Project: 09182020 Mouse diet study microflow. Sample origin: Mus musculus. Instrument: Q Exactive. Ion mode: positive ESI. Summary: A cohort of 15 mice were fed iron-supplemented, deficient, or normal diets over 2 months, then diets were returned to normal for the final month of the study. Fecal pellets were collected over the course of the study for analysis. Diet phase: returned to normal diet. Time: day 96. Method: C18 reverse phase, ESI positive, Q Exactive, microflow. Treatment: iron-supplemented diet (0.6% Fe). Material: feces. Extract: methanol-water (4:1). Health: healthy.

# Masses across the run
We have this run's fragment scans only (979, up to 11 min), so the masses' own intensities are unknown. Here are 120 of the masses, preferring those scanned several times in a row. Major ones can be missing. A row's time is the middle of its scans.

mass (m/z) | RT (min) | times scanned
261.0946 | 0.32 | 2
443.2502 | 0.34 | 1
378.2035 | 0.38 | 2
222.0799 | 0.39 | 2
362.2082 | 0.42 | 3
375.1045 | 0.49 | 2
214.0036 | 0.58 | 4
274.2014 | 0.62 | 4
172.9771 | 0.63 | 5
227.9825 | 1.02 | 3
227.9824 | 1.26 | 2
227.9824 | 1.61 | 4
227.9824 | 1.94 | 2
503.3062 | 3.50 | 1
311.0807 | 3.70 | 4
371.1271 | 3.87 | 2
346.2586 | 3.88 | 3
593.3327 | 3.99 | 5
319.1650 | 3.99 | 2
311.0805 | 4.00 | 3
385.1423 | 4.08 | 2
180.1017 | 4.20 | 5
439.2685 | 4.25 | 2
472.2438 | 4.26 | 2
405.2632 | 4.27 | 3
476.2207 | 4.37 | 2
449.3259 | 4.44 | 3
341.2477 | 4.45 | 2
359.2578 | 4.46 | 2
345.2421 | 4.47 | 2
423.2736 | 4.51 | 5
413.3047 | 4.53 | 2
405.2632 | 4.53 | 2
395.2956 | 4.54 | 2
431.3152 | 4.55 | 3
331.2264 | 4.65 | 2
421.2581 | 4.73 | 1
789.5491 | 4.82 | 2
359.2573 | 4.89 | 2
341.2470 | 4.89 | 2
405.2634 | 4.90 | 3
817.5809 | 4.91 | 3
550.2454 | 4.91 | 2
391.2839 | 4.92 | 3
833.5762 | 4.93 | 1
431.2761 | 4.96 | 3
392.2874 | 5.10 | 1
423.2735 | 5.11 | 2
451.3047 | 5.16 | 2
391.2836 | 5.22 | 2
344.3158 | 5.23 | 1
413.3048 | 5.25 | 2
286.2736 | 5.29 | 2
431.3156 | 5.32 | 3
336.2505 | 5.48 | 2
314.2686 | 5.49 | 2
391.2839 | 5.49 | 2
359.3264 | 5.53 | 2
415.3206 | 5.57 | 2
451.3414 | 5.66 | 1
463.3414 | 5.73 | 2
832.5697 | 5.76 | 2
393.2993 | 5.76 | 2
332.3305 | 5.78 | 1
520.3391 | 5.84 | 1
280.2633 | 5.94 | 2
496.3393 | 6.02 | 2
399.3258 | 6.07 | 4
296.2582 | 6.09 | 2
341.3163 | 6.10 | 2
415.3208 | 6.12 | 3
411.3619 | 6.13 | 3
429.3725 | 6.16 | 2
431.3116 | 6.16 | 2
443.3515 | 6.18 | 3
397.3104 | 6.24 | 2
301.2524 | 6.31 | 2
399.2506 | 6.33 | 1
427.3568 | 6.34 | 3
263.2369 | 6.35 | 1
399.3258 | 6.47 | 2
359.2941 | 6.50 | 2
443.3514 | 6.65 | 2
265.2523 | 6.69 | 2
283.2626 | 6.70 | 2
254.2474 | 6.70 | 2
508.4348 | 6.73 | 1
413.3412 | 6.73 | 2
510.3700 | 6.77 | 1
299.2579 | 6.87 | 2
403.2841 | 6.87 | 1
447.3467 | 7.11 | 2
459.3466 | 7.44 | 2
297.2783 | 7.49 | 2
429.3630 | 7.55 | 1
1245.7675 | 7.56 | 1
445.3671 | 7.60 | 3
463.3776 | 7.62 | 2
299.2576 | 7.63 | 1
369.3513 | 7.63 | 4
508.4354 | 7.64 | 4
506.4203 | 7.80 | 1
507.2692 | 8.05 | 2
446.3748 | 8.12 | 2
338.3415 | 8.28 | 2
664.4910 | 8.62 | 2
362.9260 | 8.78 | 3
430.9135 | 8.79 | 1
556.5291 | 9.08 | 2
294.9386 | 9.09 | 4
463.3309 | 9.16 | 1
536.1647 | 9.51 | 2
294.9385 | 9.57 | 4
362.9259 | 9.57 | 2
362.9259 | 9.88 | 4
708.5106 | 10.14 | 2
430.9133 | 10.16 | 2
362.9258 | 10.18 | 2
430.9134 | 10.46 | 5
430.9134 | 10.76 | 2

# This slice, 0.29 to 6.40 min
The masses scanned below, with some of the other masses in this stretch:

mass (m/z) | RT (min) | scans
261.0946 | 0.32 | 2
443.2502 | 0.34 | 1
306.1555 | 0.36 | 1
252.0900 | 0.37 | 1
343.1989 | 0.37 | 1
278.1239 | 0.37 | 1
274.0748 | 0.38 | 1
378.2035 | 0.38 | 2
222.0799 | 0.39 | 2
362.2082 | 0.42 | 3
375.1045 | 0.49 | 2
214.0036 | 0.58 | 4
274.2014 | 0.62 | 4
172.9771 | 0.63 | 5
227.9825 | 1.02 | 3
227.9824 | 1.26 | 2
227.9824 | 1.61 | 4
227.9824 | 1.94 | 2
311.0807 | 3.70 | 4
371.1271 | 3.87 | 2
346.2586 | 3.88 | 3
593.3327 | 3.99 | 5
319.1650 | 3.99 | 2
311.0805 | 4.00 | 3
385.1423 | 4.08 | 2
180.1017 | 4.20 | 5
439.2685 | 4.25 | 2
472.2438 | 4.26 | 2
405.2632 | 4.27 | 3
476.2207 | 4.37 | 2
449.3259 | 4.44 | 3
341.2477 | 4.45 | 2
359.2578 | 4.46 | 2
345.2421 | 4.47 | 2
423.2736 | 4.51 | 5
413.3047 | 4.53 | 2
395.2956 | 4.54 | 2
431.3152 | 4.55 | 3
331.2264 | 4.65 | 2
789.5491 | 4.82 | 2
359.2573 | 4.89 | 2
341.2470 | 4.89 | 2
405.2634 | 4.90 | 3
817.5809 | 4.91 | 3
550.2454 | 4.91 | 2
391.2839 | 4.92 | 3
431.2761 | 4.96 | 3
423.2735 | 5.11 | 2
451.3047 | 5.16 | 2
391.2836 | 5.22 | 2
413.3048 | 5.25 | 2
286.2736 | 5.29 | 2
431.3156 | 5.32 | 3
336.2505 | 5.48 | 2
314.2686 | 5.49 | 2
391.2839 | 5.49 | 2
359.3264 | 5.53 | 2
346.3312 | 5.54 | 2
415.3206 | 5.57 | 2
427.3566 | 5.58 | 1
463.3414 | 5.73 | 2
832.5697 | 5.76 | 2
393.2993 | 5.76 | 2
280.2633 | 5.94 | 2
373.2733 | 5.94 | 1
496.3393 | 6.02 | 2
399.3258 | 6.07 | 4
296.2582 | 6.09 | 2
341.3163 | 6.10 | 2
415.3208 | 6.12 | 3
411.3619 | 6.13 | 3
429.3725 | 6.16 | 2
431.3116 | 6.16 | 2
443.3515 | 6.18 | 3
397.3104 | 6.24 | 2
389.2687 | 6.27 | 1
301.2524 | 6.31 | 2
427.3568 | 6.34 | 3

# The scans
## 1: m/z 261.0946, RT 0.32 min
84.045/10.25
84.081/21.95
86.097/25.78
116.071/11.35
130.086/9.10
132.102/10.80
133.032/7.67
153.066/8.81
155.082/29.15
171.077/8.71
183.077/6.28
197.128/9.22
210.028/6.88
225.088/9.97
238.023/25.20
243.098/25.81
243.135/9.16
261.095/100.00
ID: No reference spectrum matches. Formula: undetermined. Small ions: 171.077 C7H11N2O3+, 155.082 C7H11N2O2+, 153.066 C7H9N2O2+, 130.086 C6H12NO2+, 116.071 C5H10NO2+, 86.097 C5H12N+, 84.081 C5H10N+, 84.045 C4H6NO+. Often a marker: 86.097 (leucine or isoleucine immonium), 84.081 (lysine or pipecolate immonium), 84.045 (glutamate or glutamine fragment); isomers are possible.

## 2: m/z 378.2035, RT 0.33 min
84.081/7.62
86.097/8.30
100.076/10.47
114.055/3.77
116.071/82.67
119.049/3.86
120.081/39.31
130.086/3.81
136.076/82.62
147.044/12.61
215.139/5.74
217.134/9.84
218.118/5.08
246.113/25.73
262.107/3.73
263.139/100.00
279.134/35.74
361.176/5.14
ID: [M+H]+ of C19H27N3O5; a weak lead is Val-Tyr-Pro, CC(C)C(N)C(=O)NC(Cc1ccc(O)cc1)C(=O)N1CCCC1C(=O)O or something close to it. Estimated probability 0.52.
Annotated peaks:
84.081 C5H10N+
86.097 C5H12N+
100.076 C5H10NO+
116.071 C5H10NO2+
120.081 C8H10N+
136.076 C8H10NO+
147.044 C9H7O2+
215.139 C10H19N2O3+
217.134 C13H17N2O+
218.118 C13H16NO2+
246.113 C14H16NO3+
263.139 C14H19N2O3+
279.134 C14H19N2O4+ (loss of C5H9NO)
361.176 C19H25N2O5+ (loss of NH3)
Structure candidates for C19H27N3O5 [M+H]+, most likely first:
Val-Tyr-Pro, CC(C)C(N)C(=O)NC(Cc1ccc(O)cc1)C(=O)N1CCCC1C(=O)O: 0.13
NCCCCC(=O)NC(Cc1ccc(O)cc1)C(=O)N1CCCC1C(=O)O (in silico): 0.11
Tyr-Val-Pro, CC(C)C(NC(=O)C(N)Cc1ccc(O)cc1)C(=O)N1CCCC1C(=O)O: 0.07
none of these: 0.69

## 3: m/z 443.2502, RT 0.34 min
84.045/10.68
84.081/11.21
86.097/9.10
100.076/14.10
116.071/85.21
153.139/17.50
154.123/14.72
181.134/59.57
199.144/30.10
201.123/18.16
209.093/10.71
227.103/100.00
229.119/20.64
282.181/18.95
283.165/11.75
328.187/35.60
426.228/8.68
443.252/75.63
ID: Likely formula C20H34N4O7 ([M+H]+, ion C20H35N4O7+). Estimated probability 0.82.
Annotated peaks:
84.045 C4H6NO+
84.081 C5H10N+
86.097 C5H12N+
100.076 C5H10NO+
116.071 C5H10NO2+
153.139 C9H17N2+
154.123 C9H16NO+
181.134 C10H17N2O+
199.144 C10H19N2O2+
201.123 C9H17N2O3+
209.093 C10H13N2O3+
227.103 C10H15N2O4+
229.119 C10H17N2O4+
282.181 C14H24N3O3+
283.165 C14H23N2O4+
328.187 C15H26N3O5+
443.252 precursor

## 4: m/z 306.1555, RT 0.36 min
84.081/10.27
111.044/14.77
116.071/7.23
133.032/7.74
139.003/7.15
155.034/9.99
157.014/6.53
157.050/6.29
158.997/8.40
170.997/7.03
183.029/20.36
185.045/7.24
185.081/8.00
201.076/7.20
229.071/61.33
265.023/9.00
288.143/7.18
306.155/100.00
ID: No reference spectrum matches. Formula: undetermined. Small ions: 157.050 C7H9O4+, 116.071 C5H10NO2+, 111.044 C6H7O2+.

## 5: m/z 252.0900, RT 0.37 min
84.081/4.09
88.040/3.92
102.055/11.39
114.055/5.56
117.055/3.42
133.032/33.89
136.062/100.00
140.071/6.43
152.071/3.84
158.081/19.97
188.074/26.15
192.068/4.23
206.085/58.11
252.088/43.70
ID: Likely formula C9H17NO5S ([M+H]+, ion C9H18NO5S+). Estimated probability 0.97.
Annotated peaks:
84.081 C5H10N+
102.055 C4H8NO2+
114.055 C5H8NO2+
133.032 C5H9O2S+
140.071 C7H10NO2+
158.081 C7H12NO3+ (loss of C2H6O2S)
188.074 C8H14NO2S+ (loss of CH2O2 + H2O)
192.068 C7H14NO3S+ (loss of C2H4O2)
206.085 C8H16NO3S+ (loss of CH2O2)
252.088 precursor
Structure candidates for C9H17NO5S [M+H]+, most likely first:
CSCCC(NC(C(=O)O)C(C)O)C(=O)O (in silico): 0.15
CSCCC(NC(CCO)C(=O)O)C(=O)O (in silico): 0.06
none of these: 0.79

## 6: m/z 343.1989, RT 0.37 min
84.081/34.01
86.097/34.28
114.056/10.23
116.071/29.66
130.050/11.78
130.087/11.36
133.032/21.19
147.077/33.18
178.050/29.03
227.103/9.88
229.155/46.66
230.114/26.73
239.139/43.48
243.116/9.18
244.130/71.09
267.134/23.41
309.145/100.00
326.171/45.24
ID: Tentative composition C15H27N4O5+. Estimated probability 0.69.
Annotated peaks:
84.081 C5H10N+
86.097 C5H12N+
114.056 C5H8NO2+
116.071 C5H10NO2+
130.050 C5H8NO3+
130.087 C6H12NO2+
147.077 C5H11N2O3+
178.050 C9H8NO3+
227.103 C10H15N2O4+
229.155 C11H21N2O3+
230.114 C9H16N3O4+
239.139 C12H19N2O3+
244.130 C10H18N3O4+ (loss of C5H9NO)
267.134 C13H19N2O4+ (loss of C2H8N2O)
326.171 C15H24N3O5+ (loss of NH3)

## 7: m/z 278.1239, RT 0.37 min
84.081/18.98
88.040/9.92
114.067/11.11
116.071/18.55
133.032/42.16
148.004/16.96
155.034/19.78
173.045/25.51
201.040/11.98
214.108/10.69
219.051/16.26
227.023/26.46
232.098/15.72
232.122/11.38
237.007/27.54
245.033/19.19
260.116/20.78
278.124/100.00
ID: Likely formula C11H20NO7 ([M]+, ion C11H20NO7+). This scan alone may not settle the call. Estimated probability 0.77.
Annotated peaks:
84.081 C5H10N+
88.040 C3H6NO2+
116.071 C5H10NO2+
173.045 C7H9O5+
201.040 C8H9O6+
214.108 C10H16NO4+ (loss of CH2O2 + H2O)
219.051 C8H11O7+ (loss of C3H9N)
278.124 precursor
Structure candidates for C11H20NO7 [M]+, most likely first:
C[N+](C)(C)CCOC(=O)CC(O)(CC(=O)O)C(=O)O: 0.41
C[N+](C)(C)CCOC(=O)C(O)(CC(=O)O)CC(=O)O: 0.09
C[N+](C)(C)CCOC(=O)CC(C(=O)O)C(O)C(=O)O: 0.05
none of these: 0.45

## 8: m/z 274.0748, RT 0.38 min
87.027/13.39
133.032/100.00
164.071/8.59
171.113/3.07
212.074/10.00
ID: Likely formula C11H15NO5S ([M+H]+, ion C11H16NO5S+). Estimated probability 0.83.
Annotated peaks:
87.027 C4H7S+
133.032 C5H9O2S+
164.071 C9H10NO2+
212.074 C10H14NO2S+ (loss of CH2O3)
Structure candidates for C11H15NO5S [M+H]+, most likely first:
CSCCC(NC=C1C(=O)CCOC1=O)C(=O)O (in silico): 0.07
CSCCC(NC(=O)c1ccc(CO)o1)C(=O)O (in silico): 0.04
none of these: 0.89

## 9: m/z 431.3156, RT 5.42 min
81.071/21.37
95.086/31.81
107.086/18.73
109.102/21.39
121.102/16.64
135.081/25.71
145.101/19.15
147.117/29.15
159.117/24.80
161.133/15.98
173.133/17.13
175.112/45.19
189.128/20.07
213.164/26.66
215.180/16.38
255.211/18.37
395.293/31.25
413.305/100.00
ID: Ion formula C27H43O4+; adduct and structure open. Estimated probability 0.99.
Annotated peaks:
81.071 C6H9+
95.086 C7H11+
107.086 C8H11+
109.102 C8H13+
135.081 C9H11O+
145.101 C11H13+
147.117 C11H15+
159.117 C12H15+
161.133 C12H17+
173.133 C13H17+
175.112 C12H15O+
189.128 C13H17O+
213.164 C16H21+
215.180 C16H23+
255.211 C19H27+
413.305 C27H41O3+ (loss of H2O)

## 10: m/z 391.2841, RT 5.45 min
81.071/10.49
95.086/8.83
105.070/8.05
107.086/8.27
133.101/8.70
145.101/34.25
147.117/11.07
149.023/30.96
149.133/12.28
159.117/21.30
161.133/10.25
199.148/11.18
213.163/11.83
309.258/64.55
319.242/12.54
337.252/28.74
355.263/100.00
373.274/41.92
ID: [M+H]+ of 12-Ketolithocholic acid (C24H38O4); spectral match. CC(CCC(=O)O)C1CCC2C3CCC4CC(O)CCC4(C)C3CC(=O)C12C Regioisomers cannot be ruled out by MS2.
Annotated peaks:
81.071 C6H9+
95.086 C7H11+
105.070 C8H9+
107.086 C8H11+
133.101 C10H13+
145.101 C11H13+
147.117 C11H15+
149.133 C11H17+
159.117 C12H15+
161.133 C12H17+
199.148 C15H19+
213.163 C16H21+
309.258 C23H33+
319.242 C24H31+
337.252 C24H33O+ (loss of 3 H2O)
355.263 C24H35O2+ (loss of 2 H2O)
373.274 C24H37O3+ (loss of H2O)

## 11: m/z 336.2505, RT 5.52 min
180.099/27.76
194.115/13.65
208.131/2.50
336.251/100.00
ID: Ion formula C18H35NNaO3+; adduct and structure open. Another ion of the same compound would help confirm this. Estimated probability 0.94.
Annotated peaks:
180.099 C8H15NNaO2+
194.115 C9H17NNaO2+
208.131 C10H19NNaO2+
336.251 precursor

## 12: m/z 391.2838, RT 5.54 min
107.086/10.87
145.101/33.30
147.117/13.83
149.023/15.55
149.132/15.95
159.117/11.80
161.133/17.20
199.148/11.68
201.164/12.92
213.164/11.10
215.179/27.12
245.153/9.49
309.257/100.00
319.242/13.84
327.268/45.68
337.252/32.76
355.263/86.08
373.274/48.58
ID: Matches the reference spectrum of 12-Ketolithocholic acid. Formula C24H38O4, ion [M+H]+, structure CC(CCC(=O)O)C1CCC2C3CCC4CC(O)CCC4(C)C3CC(=O)C12C.
Annotated peaks:
107.086 C8H11+
145.101 C11H13+
147.117 C11H15+
149.132 C11H17+
159.117 C12H15+
161.133 C12H17+
199.148 C15H19+
201.164 C15H21+
213.164 C16H21+
215.179 C16H23+
245.153 C16H21O2+
309.257 C23H33+
319.242 C24H31+
327.268 C23H35O+ (loss of CH2O2 + H2O)
337.252 C24H33O+ (loss of 3 H2O)
355.263 C24H35O2+ (loss of 2 H2O)
373.274 C24H37O3+ (loss of H2O)

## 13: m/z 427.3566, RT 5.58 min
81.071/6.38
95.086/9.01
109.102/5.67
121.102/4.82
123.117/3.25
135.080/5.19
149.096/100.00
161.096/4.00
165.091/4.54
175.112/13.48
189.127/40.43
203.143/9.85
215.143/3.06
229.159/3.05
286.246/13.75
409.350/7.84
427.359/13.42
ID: Ion formula C29H47O2+; adduct and structure open. Estimated probability 0.99.
Annotated peaks:
81.071 C6H9+
95.086 C7H11+
109.102 C8H13+
135.080 C9H11O+
149.096 C10H13O+
161.096 C11H13O+
165.091 C10H13O2+
175.112 C12H15O+
189.127 C13H17O+
203.143 C14H19O+
427.359 precursor
Structure candidates for C29H46O2 [M+H]+, most likely first:
CC(C)=CCCC(C)=CCCC(C)CCCC1(C)CCc2c(C)c(O)c(C)c(C)c2O1: 0.24
CC(=CCCC1(C)CCc2c(C)cc(C)c(C)c2O1)CCC=C(C)CCCC(C)CO (in silico): 0.08
none of these: 0.68

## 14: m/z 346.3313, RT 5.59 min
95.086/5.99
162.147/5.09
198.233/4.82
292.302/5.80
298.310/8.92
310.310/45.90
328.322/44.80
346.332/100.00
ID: Likely formula C20H43NO3 ([M+H]+, ion C20H44NO3+). Estimated probability 0.97.
Annotated peaks:
95.086 C7H11+
298.310 C19H40NO+ (loss of CH4O2)
310.310 C20H40NO+ (loss of 2 H2O)
328.322 C20H42NO2+ (loss of H2O)
346.332 precursor

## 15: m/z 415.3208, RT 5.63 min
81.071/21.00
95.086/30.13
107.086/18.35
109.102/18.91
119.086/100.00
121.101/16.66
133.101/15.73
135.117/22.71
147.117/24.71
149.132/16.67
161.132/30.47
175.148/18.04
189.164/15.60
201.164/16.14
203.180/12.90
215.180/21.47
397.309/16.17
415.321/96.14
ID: Ion formula C27H43O3+; adduct and structure open. Estimated probability 1.00.
Annotated peaks:
81.071 C6H9+
95.086 C7H11+
107.086 C8H11+
109.102 C8H13+
119.086 C9H11+
133.101 C10H13+
147.117 C11H15+
149.132 C11H17+
161.132 C12H17+
175.148 C13H19+
189.164 C14H21+
201.164 C15H21+
203.180 C15H23+
215.180 C16H23+
415.321 precursor

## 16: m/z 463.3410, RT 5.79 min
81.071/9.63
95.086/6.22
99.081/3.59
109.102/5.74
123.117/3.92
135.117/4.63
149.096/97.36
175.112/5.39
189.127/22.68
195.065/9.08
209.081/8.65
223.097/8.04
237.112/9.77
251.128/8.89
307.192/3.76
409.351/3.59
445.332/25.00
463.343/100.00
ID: Tentative composition C28H47O5+. Estimated probability 0.77.
Annotated peaks:
81.071 C6H9+
95.086 C7H11+
109.102 C8H13+
123.117 C9H15+
149.096 C10H13O+
175.112 C12H15O+
189.127 C13H17O+
195.065 C10H11O4+
209.081 C11H13O4+
223.097 C12H15O4+
237.112 C13H17O4+
251.128 C14H19O4+
445.332 C28H45O4+ (loss of H2O)
463.343 precursor

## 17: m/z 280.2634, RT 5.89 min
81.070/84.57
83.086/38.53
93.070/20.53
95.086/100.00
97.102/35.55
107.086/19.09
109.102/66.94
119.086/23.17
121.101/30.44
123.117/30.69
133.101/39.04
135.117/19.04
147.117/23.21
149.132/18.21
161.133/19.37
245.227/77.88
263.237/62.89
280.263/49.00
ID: Ion formula C18H34NO+; adduct and structure open. Estimated probability 0.99. Class: Fatty Acyls.
Annotated peaks:
81.070 C6H9+
83.086 C6H11+
93.070 C7H9+
95.086 C7H11+
97.102 C7H13+
107.086 C8H11+
109.102 C8H13+
119.086 C9H11+
123.117 C9H15+
133.101 C10H13+
147.117 C11H15+
149.132 C11H17+
245.227 C18H29+ (loss of H2O + NH3)
263.237 C18H31O+ (loss of NH3)
280.263 precursor

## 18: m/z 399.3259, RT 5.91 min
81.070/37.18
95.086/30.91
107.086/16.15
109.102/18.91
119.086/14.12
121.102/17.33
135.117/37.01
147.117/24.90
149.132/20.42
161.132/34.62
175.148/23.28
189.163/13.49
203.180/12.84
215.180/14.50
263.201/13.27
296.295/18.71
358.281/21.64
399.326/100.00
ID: Ion formula C27H43O2+; adduct and structure open. Estimated probability 1.00.
Annotated peaks:
81.070 C6H9+
95.086 C7H11+
107.086 C8H11+
109.102 C8H13+
119.086 C9H11+
147.117 C11H15+
149.132 C11H17+
161.132 C12H17+
175.148 C13H19+
189.163 C14H21+
203.180 C15H23+
215.180 C16H23+
263.201 C17H27O2+
399.326 precursor

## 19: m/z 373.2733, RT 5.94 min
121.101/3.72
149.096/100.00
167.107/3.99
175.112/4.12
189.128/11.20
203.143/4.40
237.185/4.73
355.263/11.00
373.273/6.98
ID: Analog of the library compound (CC(C)C1=CC2=CCC3C(C)(C(=O)O)CCCC3(C)C2CC1=O); mass difference +56.0626, +C4H8. Formula C24H36O3, [M+H]+. The scaffold is a hypothesis.
Annotated peaks:
149.096 C10H13O+
189.128 C13H17O+
203.143 C14H19O+
373.273 precursor

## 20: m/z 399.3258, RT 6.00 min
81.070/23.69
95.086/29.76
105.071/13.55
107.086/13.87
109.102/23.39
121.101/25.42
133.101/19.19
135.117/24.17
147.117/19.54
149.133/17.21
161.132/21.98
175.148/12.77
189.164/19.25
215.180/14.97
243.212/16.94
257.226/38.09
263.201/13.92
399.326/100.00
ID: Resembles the [M+H-2H2O]+ spectrum of ChenoDeoxyCholic acid (CC(CCC(=O)O)C1CCC2C3C(O)CC4CC(O)CCC4(C)C3CCC12C, m/z 357.2788); the precursor differs by +C3H6. Ion formula C27H43O2+. The link is tentative.
Annotated peaks:
81.070 C6H9+
95.086 C7H11+
105.071 C8H9+
107.086 C8H11+
109.102 C8H13+
133.101 C10H13+
147.117 C11H15+
149.133 C11H17+
161.132 C12H17+
175.148 C13H19+
189.164 C14H21+
215.180 C16H23+
243.212 C18H27+
257.226 C19H29+
263.201 C17H27O2+
399.326 precursor

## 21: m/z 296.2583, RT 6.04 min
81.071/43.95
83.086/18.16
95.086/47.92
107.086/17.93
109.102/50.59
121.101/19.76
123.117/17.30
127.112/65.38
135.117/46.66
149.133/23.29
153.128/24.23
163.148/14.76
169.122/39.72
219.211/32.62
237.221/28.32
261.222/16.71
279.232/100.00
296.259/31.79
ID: Ion formula C18H34NO2+; adduct and structure open. Estimated probability 1.00.
Annotated peaks:
81.071 C6H9+
83.086 C6H11+
95.086 C7H11+
107.086 C8H11+
109.102 C8H13+
123.117 C9H15+
127.112 C8H15O+
149.133 C11H17+
153.128 C10H17O+
163.148 C12H19+
169.122 C10H17O2+
219.211 C16H27+ (loss of C2H7NO2)
237.221 C16H29O+ (loss of C2H5NO)
261.222 C18H29O+ (loss of H2O + NH3)
279.232 C18H31O2+ (loss of NH3)
296.259 precursor

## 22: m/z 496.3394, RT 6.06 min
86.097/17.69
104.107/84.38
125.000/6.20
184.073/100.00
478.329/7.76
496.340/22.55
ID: [M+H]+ of LPC 16:0, C24H50NO7P (rule-based lipid annotation).
Annotated peaks:
86.097 C5H12N+
104.107 C5H14NO+
125.000 C2H6O4P+
184.073 C5H15NO4P+
478.329 C24H49NO6P+ (loss of H2O)
496.340 precursor

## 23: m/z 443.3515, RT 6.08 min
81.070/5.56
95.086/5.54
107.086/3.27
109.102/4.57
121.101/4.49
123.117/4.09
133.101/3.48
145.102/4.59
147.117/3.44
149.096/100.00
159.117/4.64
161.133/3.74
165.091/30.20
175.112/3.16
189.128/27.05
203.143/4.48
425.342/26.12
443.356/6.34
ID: Ion formula C29H47O3+; adduct and structure open. Estimated probability 0.98.
Annotated peaks:
81.070 C6H9+
95.086 C7H11+
109.102 C8H13+
123.117 C9H15+
145.102 C11H13+
149.096 C10H13O+
159.117 C12H15+
165.091 C10H13O2+
189.128 C13H17O+
203.143 C14H19O+
425.342 C29H45O2+ (loss of H2O)
443.356 precursor

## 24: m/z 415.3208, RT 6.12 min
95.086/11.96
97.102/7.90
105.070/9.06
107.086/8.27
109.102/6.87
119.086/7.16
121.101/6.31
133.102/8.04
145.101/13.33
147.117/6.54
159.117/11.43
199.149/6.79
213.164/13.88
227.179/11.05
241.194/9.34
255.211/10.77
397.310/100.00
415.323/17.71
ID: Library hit: trihydroxycholestanoic acid; C27H46O5; [M+H-2H2O]+; C1CC(O)CC2CC(O)C3C(CC(O)C4(C)C(C(C)CCCC(C)C(=O)O)CCC34)C12C.
Annotated peaks:
95.086 C7H11+
105.070 C8H9+
107.086 C8H11+
109.102 C8H13+
119.086 C9H11+
133.102 C10H13+
145.101 C11H13+
147.117 C11H15+
159.117 C12H15+
199.149 C15H19+
213.164 C16H21+
227.179 C17H23+
241.194 C18H25+
255.211 C19H27+
397.310 C27H41O2+ (loss of H2O)
415.323 precursor

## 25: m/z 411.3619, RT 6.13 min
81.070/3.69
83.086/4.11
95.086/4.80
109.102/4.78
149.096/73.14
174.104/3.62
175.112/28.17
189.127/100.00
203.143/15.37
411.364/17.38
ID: Ion formula C29H47O+; adduct and structure open. Estimated probability 0.99. Class: Prenol lipids.
Annotated peaks:
83.086 C6H11+
95.086 C7H11+
109.102 C8H13+
149.096 C10H13O+
175.112 C12H15O+
189.127 C13H17O+
203.143 C14H19O+
411.364 precursor

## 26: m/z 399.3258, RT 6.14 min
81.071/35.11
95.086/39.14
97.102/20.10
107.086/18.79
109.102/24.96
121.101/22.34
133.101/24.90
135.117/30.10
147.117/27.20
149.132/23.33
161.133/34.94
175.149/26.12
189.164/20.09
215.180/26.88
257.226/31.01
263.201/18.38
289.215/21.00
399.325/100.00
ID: Ion formula C27H43O2+; adduct and structure open. May be an in-source fragment. Estimated probability 1.00.
Annotated peaks:
81.071 C6H9+
95.086 C7H11+
97.102 C7H13+
107.086 C8H11+
109.102 C8H13+
133.101 C10H13+
147.117 C11H15+
149.132 C11H17+
161.133 C12H17+
175.149 C13H19+
189.164 C14H21+
215.180 C16H23+
257.226 C19H29+
263.201 C17H27O2+
399.325 precursor

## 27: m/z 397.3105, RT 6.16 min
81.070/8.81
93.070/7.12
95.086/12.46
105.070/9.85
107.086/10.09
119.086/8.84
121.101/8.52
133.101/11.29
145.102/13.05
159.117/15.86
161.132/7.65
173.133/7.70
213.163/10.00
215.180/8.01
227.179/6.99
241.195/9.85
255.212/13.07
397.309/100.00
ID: Ion formula C27H41O2+; adduct and structure open. Estimated probability 1.00. Class: Steroids and steroid derivatives.
Annotated peaks:
81.070 C6H9+
93.070 C7H9+
95.086 C7H11+
105.070 C8H9+
107.086 C8H11+
119.086 C9H11+
133.101 C10H13+
145.102 C11H13+
159.117 C12H15+
161.132 C12H17+
173.133 C13H17+
213.163 C16H21+
215.180 C16H23+
241.195 C18H25+
255.212 C19H27+
397.309 precursor

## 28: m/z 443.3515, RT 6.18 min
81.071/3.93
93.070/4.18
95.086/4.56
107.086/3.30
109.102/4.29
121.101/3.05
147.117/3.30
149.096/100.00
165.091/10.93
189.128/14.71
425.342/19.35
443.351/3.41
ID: Ion formula C29H47O3+; adduct and structure open. Estimated probability 0.98.
Annotated peaks:
93.070 C7H9+
95.086 C7H11+
109.102 C8H13+
149.096 C10H13O+
165.091 C10H13O2+
189.128 C13H17O+
425.342 C29H45O2+ (loss of H2O)
443.351 precursor

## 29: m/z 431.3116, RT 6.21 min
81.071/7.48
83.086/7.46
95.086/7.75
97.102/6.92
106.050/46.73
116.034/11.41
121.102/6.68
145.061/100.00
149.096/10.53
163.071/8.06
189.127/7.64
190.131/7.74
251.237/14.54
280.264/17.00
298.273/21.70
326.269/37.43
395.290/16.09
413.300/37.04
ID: Likely formula C22H42N2O6 ([M+H]+, ion C22H43N2O6+). Estimated probability 0.97.
Annotated peaks:
81.071 C6H9+
83.086 C6H11+
95.086 C7H11+
97.102 C7H13+
106.050 C3H8NO3+
116.034 C4H6NO3+
145.061 C5H9N2O3+
149.096 C10H13O+
163.071 C5H11N2O4+
251.237 C17H31O+
280.264 C18H34NO+
326.269 C19H36NO3+
395.290 C22H39N2O4+ (loss of 2 H2O)

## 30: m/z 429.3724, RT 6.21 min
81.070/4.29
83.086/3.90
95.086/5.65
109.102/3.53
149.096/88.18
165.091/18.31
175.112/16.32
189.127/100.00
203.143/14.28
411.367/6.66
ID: Ion formula C29H49O2+; adduct and structure open. Estimated probability 1.00.
Annotated peaks:
81.070 C6H9+
95.086 C7H11+
149.096 C10H13O+
165.091 C10H13O2+
175.112 C12H15O+
189.127 C13H17O+
203.143 C14H19O+

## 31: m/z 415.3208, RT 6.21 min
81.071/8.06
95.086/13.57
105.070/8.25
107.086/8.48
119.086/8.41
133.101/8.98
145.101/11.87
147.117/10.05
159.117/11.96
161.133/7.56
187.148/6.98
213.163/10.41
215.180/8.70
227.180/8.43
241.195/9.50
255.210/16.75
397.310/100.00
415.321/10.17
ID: Ion formula C27H43O3+; adduct and structure open. Estimated probability 1.00.
Annotated peaks:
81.071 C6H9+
95.086 C7H11+
105.070 C8H9+
107.086 C8H11+
119.086 C9H11+
133.101 C10H13+
145.101 C11H13+
147.117 C11H15+
159.117 C12H15+
161.133 C12H17+
187.148 C14H19+
213.163 C16H21+
215.180 C16H23+
227.180 C17H23+
241.195 C18H25+
397.310 C27H41O2+ (loss of H2O)
415.321 precursor

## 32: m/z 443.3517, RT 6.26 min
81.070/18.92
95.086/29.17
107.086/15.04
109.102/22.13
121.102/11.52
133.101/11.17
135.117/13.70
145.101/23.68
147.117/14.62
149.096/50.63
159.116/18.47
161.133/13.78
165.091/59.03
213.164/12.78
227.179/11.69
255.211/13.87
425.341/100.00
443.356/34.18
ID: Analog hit: 22R-hydroxycholesterol (LMST01010086) | CC(C)CCC(O)C(C)C1CCC2C3CC=C4CC(O)CCC4(C)C3CCC12C | [M+H-H2O]+ | delta +58.0055 | +C2H2O2. That gives C29H47O3+. The formula is firmer than the structure.
Annotated peaks:
81.070 C6H9+
95.086 C7H11+
107.086 C8H11+
109.102 C8H13+
133.101 C10H13+
145.101 C11H13+
147.117 C11H15+
159.116 C12H15+
161.133 C12H17+
165.091 C10H13O2+
213.164 C16H21+
227.179 C17H23+
255.211 C19H27+
425.341 C29H45O2+ (loss of H2O)
443.356 precursor

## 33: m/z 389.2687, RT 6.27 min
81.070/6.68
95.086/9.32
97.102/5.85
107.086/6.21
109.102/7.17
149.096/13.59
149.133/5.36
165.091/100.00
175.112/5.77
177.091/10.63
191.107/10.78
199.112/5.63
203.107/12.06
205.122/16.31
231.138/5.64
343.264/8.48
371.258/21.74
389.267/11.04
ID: Ion formula C24H37O4+; adduct and structure open. Estimated probability 1.00.
Annotated peaks:
81.070 C6H9+
95.086 C7H11+
97.102 C7H13+
107.086 C8H11+
109.102 C8H13+
149.096 C10H13O+
149.133 C11H17+
165.091 C10H13O2+
175.112 C12H15O+
177.091 C11H13O2+
191.107 C12H15O2+
199.112 C14H15O+
203.107 C13H15O2+
205.122 C13H17O2+
231.138 C15H19O2+
343.264 C23H35O2+ (loss of CH2O2)
371.258 C24H35O3+ (loss of H2O)
389.267 precursor

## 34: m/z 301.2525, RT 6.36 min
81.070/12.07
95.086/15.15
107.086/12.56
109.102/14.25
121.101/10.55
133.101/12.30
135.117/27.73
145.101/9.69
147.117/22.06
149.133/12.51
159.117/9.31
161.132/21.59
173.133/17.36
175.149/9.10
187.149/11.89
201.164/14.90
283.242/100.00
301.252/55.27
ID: Ion formula C21H33O+; adduct and structure open. Estimated probability 1.00.
Annotated peaks:
81.070 C6H9+
95.086 C7H11+
107.086 C8H11+
109.102 C8H13+
133.101 C10H13+
145.101 C11H13+
147.117 C11H15+
149.133 C11H17+
159.117 C12H15+
161.132 C12H17+
173.133 C13H17+
175.149 C13H19+
187.149 C14H19+
201.164 C15H21+
283.242 C21H31+ (loss of H2O)
301.252 precursor

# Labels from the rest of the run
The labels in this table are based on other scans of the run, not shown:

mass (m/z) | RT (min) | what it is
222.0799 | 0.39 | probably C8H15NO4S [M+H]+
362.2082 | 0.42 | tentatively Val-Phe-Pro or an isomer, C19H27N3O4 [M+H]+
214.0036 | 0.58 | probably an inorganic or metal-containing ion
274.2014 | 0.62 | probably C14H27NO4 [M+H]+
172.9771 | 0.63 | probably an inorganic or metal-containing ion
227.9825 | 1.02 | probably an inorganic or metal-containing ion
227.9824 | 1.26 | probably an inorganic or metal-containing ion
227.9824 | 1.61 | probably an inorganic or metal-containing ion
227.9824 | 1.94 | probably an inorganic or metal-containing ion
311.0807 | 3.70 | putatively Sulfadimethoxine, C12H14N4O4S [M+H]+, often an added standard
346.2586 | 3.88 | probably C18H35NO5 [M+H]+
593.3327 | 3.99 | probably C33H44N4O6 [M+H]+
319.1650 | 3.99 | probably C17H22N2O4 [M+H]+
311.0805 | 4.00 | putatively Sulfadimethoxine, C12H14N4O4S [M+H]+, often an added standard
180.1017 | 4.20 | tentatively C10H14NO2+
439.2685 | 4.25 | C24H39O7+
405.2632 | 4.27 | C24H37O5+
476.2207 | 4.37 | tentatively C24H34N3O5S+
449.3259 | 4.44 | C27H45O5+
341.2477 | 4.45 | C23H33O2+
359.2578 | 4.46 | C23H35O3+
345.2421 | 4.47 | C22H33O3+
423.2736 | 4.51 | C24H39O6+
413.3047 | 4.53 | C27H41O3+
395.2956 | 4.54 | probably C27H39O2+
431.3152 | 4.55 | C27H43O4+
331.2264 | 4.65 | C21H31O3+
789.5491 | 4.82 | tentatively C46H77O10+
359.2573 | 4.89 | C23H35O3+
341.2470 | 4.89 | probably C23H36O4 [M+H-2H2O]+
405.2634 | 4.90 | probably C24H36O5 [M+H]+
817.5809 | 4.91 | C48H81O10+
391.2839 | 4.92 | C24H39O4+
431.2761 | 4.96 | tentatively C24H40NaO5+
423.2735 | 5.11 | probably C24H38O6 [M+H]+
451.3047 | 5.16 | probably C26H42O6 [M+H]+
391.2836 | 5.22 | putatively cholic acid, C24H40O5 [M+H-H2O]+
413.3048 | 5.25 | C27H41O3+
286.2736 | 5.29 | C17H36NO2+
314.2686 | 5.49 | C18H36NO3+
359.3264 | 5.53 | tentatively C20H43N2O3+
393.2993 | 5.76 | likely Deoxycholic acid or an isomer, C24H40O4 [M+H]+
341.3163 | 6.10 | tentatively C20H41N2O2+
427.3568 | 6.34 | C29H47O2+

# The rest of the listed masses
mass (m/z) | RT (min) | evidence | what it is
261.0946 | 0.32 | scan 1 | no label
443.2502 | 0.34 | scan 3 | probably C20H34N4O7 [M+H]+
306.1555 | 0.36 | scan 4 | no label
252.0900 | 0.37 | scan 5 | probably C9H17NO5S [M+H]+
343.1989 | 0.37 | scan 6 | tentatively C15H27N4O5+
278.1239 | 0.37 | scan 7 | probably C11H20NO7 [M]+
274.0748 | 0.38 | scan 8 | probably C11H15NO5S [M+H]+
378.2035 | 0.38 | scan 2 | tentatively Val-Tyr-Pro or an isomer, C19H27N3O5 [M+H]+
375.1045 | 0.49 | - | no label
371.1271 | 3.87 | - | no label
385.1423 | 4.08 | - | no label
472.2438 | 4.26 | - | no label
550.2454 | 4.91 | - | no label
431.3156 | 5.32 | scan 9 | C27H43O4+
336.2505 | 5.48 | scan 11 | probably C18H35NNaO3+
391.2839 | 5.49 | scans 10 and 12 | putatively 12-Ketolithocholic acid, C24H38O4 [M+H]+
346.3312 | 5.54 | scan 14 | probably C20H43NO3 [M+H]+
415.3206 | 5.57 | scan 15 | C27H43O3+
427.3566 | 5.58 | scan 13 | C29H47O2+
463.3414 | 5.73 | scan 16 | tentatively C28H47O5+
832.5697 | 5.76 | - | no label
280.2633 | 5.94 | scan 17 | C18H34NO+
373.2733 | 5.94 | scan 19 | probably C24H36O3 [M+H]+
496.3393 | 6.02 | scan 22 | LPC 16:0, C24H50NO7P [M+H]+
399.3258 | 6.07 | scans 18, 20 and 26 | C27H43O2+
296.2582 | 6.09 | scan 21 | C18H34NO2+
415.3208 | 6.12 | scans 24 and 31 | putatively trihydroxycholestanoic acid, C27H46O5 [M+H-2H2O]+
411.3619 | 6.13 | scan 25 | C29H47O+
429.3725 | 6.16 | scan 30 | C29H49O2+
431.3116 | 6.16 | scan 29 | probably C22H42N2O6 [M+H]+
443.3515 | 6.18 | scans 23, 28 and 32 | C29H47O3+
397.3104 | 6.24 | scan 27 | C27H41O2+
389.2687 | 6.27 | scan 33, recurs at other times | C24H37O4+ (perhaps background, or a peak's tail)
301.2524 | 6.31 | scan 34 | C21H33O+